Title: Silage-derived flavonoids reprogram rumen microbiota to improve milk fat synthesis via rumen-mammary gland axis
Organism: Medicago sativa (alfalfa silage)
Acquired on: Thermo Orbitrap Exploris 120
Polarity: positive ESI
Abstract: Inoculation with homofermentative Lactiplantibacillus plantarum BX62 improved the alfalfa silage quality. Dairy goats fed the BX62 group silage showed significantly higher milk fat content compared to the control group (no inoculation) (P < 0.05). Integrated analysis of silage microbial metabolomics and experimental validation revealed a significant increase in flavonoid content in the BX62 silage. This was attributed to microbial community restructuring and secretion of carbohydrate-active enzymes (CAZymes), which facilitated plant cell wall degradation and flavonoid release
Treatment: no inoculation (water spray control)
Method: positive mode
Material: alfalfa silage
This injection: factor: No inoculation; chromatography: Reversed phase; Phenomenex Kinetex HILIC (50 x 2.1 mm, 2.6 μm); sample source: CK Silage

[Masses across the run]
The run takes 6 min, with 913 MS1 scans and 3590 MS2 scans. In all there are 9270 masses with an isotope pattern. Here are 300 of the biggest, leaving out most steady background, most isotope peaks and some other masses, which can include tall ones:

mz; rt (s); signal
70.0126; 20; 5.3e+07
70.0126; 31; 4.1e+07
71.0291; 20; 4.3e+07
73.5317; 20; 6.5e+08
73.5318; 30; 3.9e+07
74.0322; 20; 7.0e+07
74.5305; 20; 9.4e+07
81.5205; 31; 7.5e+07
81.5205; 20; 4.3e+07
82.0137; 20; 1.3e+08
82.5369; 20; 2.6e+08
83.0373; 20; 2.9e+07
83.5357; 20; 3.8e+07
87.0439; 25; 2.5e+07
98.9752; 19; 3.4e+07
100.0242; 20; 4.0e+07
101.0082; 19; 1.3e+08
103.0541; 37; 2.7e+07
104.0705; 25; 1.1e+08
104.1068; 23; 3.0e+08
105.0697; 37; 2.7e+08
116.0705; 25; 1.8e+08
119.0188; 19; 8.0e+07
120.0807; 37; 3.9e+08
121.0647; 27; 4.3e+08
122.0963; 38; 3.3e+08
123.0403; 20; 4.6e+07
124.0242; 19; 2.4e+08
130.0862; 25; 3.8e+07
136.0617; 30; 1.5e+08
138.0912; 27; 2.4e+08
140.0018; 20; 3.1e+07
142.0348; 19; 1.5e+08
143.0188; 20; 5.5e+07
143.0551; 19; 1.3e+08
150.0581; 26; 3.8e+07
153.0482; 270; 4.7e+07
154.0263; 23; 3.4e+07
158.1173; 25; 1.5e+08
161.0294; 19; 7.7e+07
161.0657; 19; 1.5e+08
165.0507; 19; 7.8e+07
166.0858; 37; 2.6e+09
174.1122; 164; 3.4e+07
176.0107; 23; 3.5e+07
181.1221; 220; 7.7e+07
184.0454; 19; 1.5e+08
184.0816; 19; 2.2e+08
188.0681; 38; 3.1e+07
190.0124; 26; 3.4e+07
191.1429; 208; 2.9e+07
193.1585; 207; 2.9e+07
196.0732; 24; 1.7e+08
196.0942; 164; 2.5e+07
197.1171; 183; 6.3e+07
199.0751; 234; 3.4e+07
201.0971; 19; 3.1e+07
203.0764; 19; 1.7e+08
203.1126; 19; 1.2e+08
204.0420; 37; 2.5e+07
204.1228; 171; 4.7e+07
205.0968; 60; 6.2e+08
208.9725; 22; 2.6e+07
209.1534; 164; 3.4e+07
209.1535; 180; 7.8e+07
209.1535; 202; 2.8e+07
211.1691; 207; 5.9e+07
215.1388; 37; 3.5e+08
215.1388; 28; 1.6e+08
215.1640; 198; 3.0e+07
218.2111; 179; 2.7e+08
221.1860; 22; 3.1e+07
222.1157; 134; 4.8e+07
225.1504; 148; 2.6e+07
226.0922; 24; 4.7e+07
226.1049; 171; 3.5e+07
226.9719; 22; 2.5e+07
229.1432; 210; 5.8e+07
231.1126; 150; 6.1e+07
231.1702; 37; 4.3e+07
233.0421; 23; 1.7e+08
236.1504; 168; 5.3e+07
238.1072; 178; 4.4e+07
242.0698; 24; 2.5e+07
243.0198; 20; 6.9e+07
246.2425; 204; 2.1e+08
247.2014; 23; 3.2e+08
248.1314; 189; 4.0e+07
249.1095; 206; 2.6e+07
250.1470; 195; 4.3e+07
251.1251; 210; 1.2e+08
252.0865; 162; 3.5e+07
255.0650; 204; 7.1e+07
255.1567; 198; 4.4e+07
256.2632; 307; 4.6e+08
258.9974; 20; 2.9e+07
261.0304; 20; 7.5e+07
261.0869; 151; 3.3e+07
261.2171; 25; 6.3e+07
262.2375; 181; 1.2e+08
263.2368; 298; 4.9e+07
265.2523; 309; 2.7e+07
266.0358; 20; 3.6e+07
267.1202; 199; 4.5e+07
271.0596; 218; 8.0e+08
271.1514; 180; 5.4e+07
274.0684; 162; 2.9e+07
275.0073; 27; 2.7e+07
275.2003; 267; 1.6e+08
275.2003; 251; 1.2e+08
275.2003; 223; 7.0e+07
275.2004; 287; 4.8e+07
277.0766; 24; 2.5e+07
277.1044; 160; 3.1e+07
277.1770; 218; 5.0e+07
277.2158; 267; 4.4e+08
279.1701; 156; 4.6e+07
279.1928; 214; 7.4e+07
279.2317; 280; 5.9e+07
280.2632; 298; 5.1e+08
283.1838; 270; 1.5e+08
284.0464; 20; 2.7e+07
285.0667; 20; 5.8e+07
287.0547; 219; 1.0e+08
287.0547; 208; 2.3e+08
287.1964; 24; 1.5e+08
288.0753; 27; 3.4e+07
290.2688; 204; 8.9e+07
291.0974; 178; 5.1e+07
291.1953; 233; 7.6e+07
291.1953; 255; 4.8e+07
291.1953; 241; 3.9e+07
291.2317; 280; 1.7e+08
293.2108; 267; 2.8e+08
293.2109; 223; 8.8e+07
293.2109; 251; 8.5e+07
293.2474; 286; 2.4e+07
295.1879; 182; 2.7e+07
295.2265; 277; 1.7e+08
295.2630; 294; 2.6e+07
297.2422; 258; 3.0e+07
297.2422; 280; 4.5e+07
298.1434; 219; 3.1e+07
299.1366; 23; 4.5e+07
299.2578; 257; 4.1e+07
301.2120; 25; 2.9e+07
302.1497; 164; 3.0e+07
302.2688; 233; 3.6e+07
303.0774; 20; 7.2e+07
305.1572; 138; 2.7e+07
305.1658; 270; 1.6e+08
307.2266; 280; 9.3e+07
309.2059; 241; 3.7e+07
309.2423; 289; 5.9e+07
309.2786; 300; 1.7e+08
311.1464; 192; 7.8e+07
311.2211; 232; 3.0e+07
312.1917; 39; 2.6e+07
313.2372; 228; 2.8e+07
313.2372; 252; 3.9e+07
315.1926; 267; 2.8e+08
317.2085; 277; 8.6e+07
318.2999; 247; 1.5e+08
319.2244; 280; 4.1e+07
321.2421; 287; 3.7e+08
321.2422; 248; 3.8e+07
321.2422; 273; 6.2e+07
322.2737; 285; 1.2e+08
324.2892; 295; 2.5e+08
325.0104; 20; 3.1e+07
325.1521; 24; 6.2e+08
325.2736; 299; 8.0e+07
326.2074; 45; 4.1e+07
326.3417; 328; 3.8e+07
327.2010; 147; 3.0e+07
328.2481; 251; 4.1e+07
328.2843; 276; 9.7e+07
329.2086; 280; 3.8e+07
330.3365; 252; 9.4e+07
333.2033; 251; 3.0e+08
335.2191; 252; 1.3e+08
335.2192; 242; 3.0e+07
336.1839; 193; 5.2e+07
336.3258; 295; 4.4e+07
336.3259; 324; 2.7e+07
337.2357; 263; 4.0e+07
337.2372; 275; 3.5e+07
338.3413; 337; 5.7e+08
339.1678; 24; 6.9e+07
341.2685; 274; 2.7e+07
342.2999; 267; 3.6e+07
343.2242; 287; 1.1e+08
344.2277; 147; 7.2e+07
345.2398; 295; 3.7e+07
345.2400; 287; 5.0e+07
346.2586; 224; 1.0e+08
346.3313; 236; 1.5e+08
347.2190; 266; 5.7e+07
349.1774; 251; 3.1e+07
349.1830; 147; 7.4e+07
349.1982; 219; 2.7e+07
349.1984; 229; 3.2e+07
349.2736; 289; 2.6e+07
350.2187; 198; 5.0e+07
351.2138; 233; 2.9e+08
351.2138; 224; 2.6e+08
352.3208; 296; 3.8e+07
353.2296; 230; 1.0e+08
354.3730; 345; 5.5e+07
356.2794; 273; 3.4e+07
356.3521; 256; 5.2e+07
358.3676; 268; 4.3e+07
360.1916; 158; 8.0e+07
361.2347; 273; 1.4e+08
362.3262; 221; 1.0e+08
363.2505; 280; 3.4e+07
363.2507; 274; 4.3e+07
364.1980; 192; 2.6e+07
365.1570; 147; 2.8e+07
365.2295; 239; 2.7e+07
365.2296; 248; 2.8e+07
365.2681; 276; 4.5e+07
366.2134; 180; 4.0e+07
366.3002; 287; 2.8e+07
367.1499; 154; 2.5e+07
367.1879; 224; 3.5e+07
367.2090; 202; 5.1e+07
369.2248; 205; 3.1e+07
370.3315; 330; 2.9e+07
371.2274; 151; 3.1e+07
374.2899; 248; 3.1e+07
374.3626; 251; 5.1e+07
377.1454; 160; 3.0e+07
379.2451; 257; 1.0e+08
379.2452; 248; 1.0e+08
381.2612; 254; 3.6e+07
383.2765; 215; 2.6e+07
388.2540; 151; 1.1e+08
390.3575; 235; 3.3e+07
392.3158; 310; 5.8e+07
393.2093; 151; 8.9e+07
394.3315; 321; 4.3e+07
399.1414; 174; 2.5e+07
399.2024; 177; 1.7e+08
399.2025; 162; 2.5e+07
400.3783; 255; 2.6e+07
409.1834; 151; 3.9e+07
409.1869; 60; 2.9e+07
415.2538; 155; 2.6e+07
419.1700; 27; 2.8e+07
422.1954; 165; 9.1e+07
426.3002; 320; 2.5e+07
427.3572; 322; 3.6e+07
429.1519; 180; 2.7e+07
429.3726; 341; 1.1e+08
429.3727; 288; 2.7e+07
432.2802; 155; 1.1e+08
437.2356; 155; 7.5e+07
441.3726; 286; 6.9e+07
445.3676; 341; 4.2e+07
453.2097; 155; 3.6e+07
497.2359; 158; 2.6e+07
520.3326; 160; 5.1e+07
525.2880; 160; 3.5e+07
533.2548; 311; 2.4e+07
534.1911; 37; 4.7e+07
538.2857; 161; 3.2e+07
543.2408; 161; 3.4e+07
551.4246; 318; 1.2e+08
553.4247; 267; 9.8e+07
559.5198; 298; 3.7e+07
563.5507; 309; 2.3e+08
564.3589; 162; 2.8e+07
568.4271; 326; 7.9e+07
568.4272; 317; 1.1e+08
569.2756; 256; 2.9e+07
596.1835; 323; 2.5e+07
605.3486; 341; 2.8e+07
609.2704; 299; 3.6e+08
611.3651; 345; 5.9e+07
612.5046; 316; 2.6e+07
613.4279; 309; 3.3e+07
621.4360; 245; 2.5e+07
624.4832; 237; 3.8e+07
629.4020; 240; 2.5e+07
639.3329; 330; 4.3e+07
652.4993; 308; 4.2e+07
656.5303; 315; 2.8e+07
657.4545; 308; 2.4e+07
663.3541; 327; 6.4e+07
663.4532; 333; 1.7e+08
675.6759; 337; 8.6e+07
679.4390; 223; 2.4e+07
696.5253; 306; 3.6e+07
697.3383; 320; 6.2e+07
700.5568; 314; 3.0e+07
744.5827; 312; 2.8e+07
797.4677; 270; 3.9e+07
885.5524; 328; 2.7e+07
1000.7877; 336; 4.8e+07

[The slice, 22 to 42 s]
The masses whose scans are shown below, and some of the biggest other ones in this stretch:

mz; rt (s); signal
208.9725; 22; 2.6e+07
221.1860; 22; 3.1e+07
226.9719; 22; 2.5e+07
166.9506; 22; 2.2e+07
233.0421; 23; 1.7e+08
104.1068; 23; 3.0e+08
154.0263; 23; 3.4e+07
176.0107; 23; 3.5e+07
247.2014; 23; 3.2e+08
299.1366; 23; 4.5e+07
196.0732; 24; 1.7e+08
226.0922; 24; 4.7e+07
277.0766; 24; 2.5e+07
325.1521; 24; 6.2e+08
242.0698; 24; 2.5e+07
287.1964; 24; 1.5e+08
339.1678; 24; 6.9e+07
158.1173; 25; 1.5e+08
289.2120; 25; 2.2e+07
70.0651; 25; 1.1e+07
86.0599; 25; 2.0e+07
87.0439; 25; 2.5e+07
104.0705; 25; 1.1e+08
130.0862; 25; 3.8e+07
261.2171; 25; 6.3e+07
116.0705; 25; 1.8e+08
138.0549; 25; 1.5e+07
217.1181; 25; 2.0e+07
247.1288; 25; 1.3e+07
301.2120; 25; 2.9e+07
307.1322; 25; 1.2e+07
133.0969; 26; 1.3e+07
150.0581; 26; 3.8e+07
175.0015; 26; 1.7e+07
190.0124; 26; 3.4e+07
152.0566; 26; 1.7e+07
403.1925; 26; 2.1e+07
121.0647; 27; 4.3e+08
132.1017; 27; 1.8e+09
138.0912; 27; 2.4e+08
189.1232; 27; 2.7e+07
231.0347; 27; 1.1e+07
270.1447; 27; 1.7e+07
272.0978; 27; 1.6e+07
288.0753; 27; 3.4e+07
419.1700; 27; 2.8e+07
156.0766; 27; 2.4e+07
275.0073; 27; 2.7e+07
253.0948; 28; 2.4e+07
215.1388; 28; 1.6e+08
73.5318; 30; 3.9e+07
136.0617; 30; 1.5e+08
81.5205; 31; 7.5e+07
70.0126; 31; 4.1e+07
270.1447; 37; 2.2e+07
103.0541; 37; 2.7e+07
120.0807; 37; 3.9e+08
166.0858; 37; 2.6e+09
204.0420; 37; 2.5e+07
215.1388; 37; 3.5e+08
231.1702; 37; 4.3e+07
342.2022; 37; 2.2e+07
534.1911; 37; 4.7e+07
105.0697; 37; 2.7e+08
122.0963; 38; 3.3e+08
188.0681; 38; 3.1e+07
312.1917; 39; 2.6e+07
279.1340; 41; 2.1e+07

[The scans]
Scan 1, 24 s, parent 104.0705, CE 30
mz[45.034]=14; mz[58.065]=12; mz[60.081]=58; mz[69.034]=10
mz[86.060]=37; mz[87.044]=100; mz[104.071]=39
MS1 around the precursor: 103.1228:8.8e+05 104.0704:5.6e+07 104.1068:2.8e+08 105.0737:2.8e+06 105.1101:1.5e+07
Tentatively gamma-Aminobutyric acid, NCCCC(=O)O (C4H9NO2, [M+H]+). The spectrum may be mixed.
Peak formulas, by exact mass: 45.034: C2H5O+ (C2H5NO lost) | 58.065: C3H8N+ (CH2O2 lost) | 60.081: C3H10N+ (CO2 lost) | 69.034: C4H5O+ (H2O + NH3 lost) | 86.060: C4H8NO+ (H2O lost) | 87.044: C4H7O2+ (NH3 lost) | 104.071: C4H10NO2+ (precursor)
Candidates for C4H9NO2 [M+H]+, with the chance of each: gamma-Aminobutyric acid, NCCCC(=O)O (0.58) | 3-Aminobutanoic acid, CC(N)CC(=O)O (0.04) | none of these (0.38)

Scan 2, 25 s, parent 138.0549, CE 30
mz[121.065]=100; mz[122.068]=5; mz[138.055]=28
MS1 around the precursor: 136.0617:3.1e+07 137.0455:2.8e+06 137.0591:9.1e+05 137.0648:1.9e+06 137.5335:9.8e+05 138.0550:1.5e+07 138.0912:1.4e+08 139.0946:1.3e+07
Ion formula probably C7H8NO2+. Much of the strong signal is not assigned to this ion. The spectrum may be mixed.

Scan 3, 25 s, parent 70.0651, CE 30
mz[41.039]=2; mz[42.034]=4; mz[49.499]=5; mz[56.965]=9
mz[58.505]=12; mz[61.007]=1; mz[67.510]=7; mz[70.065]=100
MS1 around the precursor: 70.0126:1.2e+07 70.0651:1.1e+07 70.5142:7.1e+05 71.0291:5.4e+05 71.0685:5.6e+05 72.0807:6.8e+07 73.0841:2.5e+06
Ion formula probably C4H8N+. May be an in-source fragment. The spectrum may be mixed.

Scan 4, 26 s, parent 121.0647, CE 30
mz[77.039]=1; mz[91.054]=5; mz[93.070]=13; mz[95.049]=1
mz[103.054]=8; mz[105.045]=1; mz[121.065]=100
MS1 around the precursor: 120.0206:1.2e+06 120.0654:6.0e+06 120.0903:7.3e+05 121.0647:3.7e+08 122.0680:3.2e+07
The ion is C8H9O+.
Peak formulas, by exact mass: 77.039: C6H5+ (C2H4O lost) | 91.054: C7H7+ (CH2O lost) | 93.070: C7H9+ (CO lost) | 95.049: C6H7O+ (C2H2 lost) | 103.054: C8H7+ (H2O lost) | 121.065: C8H9O+ (precursor)

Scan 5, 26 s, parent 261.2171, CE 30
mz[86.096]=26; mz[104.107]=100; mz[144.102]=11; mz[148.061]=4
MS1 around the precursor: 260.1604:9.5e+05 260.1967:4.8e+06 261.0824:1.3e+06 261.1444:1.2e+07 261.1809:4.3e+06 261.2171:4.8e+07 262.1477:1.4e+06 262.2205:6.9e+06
Ion C13H29N2O3+; neutral C13H28N2O3, RDBE 1; structure open.
Peak formulas, by exact mass: 86.096: C5H12N+ | 104.107: C5H14NO+ | 144.102: C7H14NO2+

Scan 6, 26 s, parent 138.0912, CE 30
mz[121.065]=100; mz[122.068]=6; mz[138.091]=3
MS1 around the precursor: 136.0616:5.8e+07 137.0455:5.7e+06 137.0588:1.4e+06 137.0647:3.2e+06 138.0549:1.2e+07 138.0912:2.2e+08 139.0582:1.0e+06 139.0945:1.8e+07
The ion is C8H12NO+.
Peak formulas, by exact mass: 121.065: C8H9O+ (NH3 lost) | 138.091: C8H12NO+ (precursor)

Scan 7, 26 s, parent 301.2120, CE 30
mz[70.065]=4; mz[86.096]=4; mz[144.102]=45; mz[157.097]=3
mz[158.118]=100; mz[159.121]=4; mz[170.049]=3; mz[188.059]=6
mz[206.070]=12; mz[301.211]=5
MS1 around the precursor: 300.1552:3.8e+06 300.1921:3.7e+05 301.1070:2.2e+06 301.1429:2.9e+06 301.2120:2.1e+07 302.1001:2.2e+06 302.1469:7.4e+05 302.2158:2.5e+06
Ion formula probably C15H29N2O4+.
Peak formulas, by exact mass: 144.102: C7H14NO2+ | 158.118: C8H16NO2+ | 301.211: C15H29N2O4+ (precursor)

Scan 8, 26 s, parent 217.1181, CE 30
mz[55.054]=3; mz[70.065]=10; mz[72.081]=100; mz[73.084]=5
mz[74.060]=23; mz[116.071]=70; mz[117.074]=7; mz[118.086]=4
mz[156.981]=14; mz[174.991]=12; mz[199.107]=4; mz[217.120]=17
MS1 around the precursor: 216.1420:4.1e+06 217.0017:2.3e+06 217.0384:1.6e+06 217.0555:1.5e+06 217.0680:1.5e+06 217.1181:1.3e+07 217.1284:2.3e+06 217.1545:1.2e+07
C9H17N2O4+; most likely C9H16N2O4 as [M+H]+. No structure assigned.
Peak formulas, by exact mass: 70.065: C4H8N+ | 72.081: C4H10N+ | 74.060: C3H8NO+ | 116.071: C5H10NO2+ | 118.086: C5H12NO2+ (C4H5NO2 lost) | 199.107: C9H15N2O3+ (H2O lost) | 217.120: C9H17N2O4+ (precursor)

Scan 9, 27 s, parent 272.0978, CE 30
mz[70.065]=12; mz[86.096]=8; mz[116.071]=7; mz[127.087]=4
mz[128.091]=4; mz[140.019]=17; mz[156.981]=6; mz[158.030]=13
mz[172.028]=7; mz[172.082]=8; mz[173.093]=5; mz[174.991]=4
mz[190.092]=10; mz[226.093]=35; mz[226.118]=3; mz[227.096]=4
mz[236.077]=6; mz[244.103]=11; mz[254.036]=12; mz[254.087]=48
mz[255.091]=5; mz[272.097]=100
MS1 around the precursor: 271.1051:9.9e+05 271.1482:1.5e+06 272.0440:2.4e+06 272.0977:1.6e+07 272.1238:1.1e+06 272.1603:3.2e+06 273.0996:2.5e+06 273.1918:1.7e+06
Losses from the precursor: H2O to 254.087, CO to 244.103, 2 H2O to 236.077, CH2O2 to 226.093. Fragments with one fitting formula: 70.065 C4H8N+. Possible markers: 70.065 (proline immonium). No confident formula. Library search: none.

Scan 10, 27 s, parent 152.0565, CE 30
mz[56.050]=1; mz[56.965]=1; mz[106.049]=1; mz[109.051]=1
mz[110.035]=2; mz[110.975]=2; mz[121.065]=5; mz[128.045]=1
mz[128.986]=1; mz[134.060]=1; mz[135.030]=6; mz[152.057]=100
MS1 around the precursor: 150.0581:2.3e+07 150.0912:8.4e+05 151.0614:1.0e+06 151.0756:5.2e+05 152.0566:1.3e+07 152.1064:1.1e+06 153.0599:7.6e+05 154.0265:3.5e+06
The ion is C5H6N5O+.

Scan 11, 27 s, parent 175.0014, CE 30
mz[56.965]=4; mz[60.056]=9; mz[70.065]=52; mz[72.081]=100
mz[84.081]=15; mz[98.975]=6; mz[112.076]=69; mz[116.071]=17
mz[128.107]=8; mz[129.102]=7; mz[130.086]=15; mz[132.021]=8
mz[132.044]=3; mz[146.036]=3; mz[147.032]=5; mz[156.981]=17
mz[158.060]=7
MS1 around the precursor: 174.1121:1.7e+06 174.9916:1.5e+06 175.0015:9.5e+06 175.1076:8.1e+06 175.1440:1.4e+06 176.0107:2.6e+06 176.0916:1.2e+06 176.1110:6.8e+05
No confident formula. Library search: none. The spectrum may be mixed.

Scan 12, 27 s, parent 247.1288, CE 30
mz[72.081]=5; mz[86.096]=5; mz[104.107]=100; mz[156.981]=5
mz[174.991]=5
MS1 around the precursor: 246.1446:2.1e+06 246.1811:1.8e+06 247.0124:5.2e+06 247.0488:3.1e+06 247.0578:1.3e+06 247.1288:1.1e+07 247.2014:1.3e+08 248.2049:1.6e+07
C10H19N2O5+; most likely C10H18N2O5 as [M+H]+. No structure assigned. The spectrum may be mixed.
Peak formulas, by exact mass: 72.081: C4H10N+ | 86.096: C5H12N+ | 104.107: C5H14NO+

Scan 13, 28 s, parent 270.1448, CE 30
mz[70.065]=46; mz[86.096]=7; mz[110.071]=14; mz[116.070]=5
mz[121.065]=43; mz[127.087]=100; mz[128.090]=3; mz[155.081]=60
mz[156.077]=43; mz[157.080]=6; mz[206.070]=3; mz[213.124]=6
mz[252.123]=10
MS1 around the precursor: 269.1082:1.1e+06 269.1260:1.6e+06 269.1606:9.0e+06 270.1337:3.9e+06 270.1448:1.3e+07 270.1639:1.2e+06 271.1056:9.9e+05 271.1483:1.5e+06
[M+H]+ of C12H19N3O4; a weak lead is Gly-Pro-Pro, NCC(=O)N1CCCC1C(=O)N1CCCC1C(=O)O or something close to it.
Peak formulas, by exact mass: 70.065: C4H8N+ | 86.096: C5H12N+ | 110.071: C5H8N3+ | 116.070: C5H10NO2+ | 121.065: C8H9O+ | 127.087: C6H11N2O+ | 155.081: C7H11N2O2+ | 156.077: C6H10N3O2+ | 213.124: C10H17N2O3+ (C2H3NO lost)

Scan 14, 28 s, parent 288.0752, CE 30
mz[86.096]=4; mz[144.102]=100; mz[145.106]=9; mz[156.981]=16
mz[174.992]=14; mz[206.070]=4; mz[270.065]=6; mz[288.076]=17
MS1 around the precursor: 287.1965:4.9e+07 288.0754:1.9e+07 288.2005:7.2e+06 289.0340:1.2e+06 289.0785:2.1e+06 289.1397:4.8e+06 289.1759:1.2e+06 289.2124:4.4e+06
Candidate ion formulas, none certain: C8H20NO6P2+, score 0.54. Top candidate: [M+H]+ of C8H19NO6P2. Assuming C8H20NO6P2+: fragment formulas: 270.065 C8H18NO5P2+, 174.992 C2H9O5P2+, 156.981 C2H7O4P2+, 144.102 C7H14NO2+, 86.096 C5H12N+. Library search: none.

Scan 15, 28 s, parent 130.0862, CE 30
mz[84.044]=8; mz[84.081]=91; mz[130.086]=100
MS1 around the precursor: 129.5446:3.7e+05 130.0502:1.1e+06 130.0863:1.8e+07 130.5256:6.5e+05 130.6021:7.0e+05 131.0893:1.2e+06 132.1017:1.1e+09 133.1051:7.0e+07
The ion is C6H12NO2+.
Peak formulas, by exact mass: 84.044: C4H6NO+ (C2H6O lost) | 84.081: C5H10N+ (CH2O2 lost) | 130.086: C6H12NO2+ (precursor)

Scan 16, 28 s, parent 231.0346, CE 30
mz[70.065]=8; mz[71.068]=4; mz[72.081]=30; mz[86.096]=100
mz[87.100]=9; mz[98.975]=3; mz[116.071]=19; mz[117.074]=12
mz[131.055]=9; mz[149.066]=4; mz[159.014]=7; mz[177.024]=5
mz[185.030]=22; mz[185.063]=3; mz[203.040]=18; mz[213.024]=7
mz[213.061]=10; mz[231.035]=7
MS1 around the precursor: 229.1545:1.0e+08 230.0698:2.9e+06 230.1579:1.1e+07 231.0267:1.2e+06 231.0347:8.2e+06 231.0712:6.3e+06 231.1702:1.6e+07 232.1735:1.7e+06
No confident formula. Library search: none. The spectrum may be mixed.

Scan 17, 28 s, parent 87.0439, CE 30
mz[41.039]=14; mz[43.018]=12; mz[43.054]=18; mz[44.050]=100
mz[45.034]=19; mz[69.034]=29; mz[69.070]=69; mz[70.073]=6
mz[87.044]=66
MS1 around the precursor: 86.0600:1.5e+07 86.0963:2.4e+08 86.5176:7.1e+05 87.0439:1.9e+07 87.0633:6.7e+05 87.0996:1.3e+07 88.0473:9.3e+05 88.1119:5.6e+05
Comes out with scan 1, and together they fit one molecule, C4H9NO2, as [M+H]+ there and [M+H-NH3]+ here. The ion is then C4H7O2+.

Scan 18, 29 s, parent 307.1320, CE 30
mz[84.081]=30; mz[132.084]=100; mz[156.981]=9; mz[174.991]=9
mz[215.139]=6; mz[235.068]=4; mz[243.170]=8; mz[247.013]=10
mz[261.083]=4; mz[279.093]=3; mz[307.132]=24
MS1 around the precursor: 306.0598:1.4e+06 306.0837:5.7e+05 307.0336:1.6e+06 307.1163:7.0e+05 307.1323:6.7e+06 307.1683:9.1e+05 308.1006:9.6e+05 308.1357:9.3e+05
Candidate ion formulas, none certain: C12H23N2O5S+, score 0.59. Top candidate: [M+H]+ of C12H22N2O5S. Assuming C12H23N2O5S+: assigned ions: 243.170 C12H23N2O3+, 215.139 C10H19N2O3+, 132.084 C6H14NS+, 84.081 C5H10N+. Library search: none.

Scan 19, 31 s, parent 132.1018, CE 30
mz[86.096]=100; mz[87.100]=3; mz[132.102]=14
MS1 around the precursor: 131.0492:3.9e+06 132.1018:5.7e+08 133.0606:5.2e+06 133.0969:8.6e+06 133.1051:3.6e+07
C6H14NO2+; most likely C6H13NO2 as [M+H]+. No structure assigned.
Peak formulas, by exact mass: 86.096: C5H12N+ (CH2O2 lost) | 132.102: C6H14NO2+ (precursor)
Candidates for C6H13NO2 [M+H]+, with the chance of each: Leucine, CC(C)CC(N)C(=O)O (0.11) | Isoleucine, CCC(C)C(N)C(=O)O (0.04) | none of these (0.85)

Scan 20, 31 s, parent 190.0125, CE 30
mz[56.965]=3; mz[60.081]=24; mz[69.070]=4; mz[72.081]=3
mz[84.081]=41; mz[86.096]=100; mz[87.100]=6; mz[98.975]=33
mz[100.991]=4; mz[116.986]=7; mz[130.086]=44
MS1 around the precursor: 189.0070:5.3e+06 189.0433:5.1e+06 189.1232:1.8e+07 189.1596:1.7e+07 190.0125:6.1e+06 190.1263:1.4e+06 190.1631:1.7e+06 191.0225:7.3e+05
The ion is C5H5KN5O+. Another ion of the same compound would help confirm this. Much of the strong signal is not assigned to this ion.

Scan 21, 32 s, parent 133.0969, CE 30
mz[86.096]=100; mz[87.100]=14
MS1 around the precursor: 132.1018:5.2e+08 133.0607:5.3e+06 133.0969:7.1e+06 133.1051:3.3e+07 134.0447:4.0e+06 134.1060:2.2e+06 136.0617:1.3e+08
C5H13N2O2+; most likely C5H12N2O2 as [M+H]+. No structure assigned. The spectrum may be mixed.

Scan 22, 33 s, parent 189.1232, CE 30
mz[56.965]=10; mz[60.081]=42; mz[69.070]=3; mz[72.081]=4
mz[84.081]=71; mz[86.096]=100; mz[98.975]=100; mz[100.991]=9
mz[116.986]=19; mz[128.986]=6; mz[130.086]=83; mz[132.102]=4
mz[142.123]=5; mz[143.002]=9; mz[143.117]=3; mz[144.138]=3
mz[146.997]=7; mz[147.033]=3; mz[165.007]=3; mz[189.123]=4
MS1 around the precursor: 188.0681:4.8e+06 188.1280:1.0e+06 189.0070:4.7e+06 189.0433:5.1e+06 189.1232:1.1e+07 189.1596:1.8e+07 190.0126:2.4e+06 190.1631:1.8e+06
C8H17N2O3+; most likely C8H16N2O3 as [M+H]+. No structure assigned. The spectrum may be mixed.
Peak formulas, by exact mass: 60.081: C3H10N+ | 72.081: C4H10N+ | 84.081: C5H10N+ | 86.096: C5H12N+ | 130.086: C6H12NO2+ (C2H5NO lost) | 132.102: C6H14NO2+ (C2H3NO lost) | 189.123: C8H17N2O3+ (precursor)

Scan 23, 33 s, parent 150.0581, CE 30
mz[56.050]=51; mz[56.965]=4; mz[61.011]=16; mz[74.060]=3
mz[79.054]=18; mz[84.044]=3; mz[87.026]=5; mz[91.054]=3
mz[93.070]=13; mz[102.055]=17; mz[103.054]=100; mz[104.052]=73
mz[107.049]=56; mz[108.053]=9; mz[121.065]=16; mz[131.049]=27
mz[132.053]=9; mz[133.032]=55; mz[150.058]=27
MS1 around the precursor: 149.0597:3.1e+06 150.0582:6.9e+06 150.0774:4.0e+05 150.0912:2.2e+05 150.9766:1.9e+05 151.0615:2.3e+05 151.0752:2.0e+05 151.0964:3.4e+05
Likely Methionine, CSCCC(N)C(=O)O (C5H11NO2S, [M+H]+).

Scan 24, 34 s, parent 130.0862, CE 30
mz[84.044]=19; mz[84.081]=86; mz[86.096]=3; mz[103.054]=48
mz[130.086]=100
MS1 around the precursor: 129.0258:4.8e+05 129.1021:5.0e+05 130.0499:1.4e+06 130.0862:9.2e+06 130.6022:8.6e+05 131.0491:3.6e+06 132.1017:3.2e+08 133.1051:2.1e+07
The ion is C6H12NO2+. May be an in-source fragment.
Peak formulas, by exact mass: 84.044: C4H6NO+ (C2H6O lost) | 84.081: C5H10N+ (CH2O2 lost) | 130.086: C6H12NO2+ (precursor)

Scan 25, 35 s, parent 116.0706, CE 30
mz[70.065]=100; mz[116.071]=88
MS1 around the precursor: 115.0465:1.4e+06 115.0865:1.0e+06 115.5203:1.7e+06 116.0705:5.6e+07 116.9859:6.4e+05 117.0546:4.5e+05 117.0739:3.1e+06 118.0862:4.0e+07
Likely Proline, O=C(O)C1CCCN1 (C5H9NO2, [M+H]+).
Peak formulas, by exact mass: 70.065: C4H8N+ pyrrolinium (proline/pyrrolidine immonium) | 116.071: C5H10NO2+ (precursor)
Candidates for C5H9NO2 [M+H]+, with the chance of each: Proline, O=C(O)C1CCCN1 (0.78) | none of these (0.22)

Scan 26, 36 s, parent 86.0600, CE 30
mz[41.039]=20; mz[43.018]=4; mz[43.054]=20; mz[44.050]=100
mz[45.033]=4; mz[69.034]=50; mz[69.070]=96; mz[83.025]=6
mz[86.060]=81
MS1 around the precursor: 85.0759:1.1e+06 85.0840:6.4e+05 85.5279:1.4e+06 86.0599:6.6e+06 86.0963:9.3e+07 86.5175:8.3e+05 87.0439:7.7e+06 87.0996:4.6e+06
C4H8NO+; most likely C4H7NO as [M+H]+. No structure assigned.
Peak formulas, by exact mass: 41.039: C3H5+ (CH3NO lost) | 43.054: C3H7+ (HNCO lost) | 44.050: C2H6N+ (C2H2O lost) | 45.033: C2H5O+ (C2H3N lost) | 69.034: C4H5O+ (NH3 lost) | 86.060: C4H8NO+ (precursor)

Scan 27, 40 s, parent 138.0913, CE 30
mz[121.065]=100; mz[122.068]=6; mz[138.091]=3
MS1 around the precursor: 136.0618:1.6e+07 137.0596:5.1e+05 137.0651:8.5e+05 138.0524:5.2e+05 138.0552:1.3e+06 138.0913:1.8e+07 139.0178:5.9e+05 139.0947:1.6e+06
The ion is C8H12NO+.
Peak formulas, by exact mass: 121.065: C8H9O+ (NH3 lost) | 138.091: C8H12NO+ (precursor)

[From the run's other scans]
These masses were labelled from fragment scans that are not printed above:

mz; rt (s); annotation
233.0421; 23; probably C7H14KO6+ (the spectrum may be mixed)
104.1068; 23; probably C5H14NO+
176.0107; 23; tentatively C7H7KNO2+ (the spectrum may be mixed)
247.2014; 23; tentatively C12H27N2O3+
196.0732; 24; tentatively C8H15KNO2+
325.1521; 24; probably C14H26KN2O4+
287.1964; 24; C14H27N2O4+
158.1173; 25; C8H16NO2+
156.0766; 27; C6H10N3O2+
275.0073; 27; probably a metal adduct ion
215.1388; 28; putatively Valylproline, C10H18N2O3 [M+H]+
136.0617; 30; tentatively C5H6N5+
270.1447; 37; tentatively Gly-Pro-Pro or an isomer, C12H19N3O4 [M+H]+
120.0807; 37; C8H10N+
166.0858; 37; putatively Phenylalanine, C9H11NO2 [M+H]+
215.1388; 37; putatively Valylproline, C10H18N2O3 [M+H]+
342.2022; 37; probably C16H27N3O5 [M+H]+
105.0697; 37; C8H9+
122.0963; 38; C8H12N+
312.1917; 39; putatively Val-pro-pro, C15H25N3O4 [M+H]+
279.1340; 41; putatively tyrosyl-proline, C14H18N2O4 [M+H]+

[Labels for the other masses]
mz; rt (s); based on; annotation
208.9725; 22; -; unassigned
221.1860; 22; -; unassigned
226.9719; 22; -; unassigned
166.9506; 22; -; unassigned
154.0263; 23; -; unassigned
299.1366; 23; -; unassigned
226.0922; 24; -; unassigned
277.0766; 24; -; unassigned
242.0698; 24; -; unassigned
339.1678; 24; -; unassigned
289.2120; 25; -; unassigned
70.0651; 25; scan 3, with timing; C4H8N+, probably an in-source fragment of the molecule that gives 116.0705 (likely Proline)
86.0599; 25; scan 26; probably C4H7NO [M+H]+
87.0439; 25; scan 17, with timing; probably [M+H-NH3]+ of the molecule that gives 104.0705 (tentatively gamma-Aminobutyric acid)
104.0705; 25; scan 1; tentatively gamma-Aminobutyric acid, C4H9NO2 [M+H]+ (the spectrum may be mixed)
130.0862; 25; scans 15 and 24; C6H12NO2+
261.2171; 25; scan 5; C13H29N2O3+
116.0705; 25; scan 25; likely Proline, C5H9NO2 [M+H]+
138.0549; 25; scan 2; tentatively C7H8NO2+ (the spectrum may be mixed)
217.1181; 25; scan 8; probably C9H16N2O4 [M+H]+
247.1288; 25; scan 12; probably C10H18N2O5 [M+H]+ (the spectrum may be mixed)
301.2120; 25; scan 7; tentatively C15H29N2O4+
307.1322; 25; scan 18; unassigned
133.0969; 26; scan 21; probably C5H12N2O2 [M+H]+ (the spectrum may be mixed)
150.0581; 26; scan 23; likely Methionine, C5H11NO2S [M+H]+
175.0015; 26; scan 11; unassigned
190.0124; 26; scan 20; probably C5H5KN5O+ (the spectrum may be mixed)
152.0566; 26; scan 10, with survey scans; probably an isotope peak of 150.0581, and not the ion that its scan alone suggests
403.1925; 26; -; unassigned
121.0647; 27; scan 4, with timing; C8H9O+, probably an in-source fragment of the molecule that gives 138.0912 (C8H12NO+)
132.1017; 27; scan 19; probably C6H13NO2 [M+H]+
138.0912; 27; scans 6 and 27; C8H12NO+
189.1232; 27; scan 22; probably C8H16N2O3 [M+H]+ (the spectrum may be mixed)
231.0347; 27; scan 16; unassigned
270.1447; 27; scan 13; tentatively Gly-Pro-Pro or an isomer, C12H19N3O4 [M+H]+
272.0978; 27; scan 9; unassigned
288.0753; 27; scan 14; unassigned
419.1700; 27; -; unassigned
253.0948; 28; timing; probably [M+K]+ of the molecule that gives 215.1388 (putatively Valylproline)
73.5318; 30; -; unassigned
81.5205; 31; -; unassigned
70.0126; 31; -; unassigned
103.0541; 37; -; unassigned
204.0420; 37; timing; probably [M+K]+ of the molecule that gives 166.0858 (putatively Phenylalanine)
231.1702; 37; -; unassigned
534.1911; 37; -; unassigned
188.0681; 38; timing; probably [M+Na]+ of the molecule that gives 166.0858 (putatively Phenylalanine)

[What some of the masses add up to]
- At 25 s, 2 masses probably come from one molecule, tentatively gamma-Aminobutyric acid (C4H9NO2): 104.0705 [M+H]+ and 87.0439 [M+H-NH3]+.
- At 25 s, 2 masses probably come from one molecule, likely Proline (C5H9NO2): 116.0705 [M+H]+ and 70.0651 fragment.
- At 28 s, 2 masses probably come from one molecule, putatively Valylproline (C10H18N2O3): 215.1388 [M+H]+ and 253.0948 [M+K]+.
- At 37 s, 3 masses probably come from one molecule, putatively Phenylalanine (C9H11NO2): 166.0858 [M+H]+, 188.0681 [M+Na]+ and 204.0420 [M+K]+.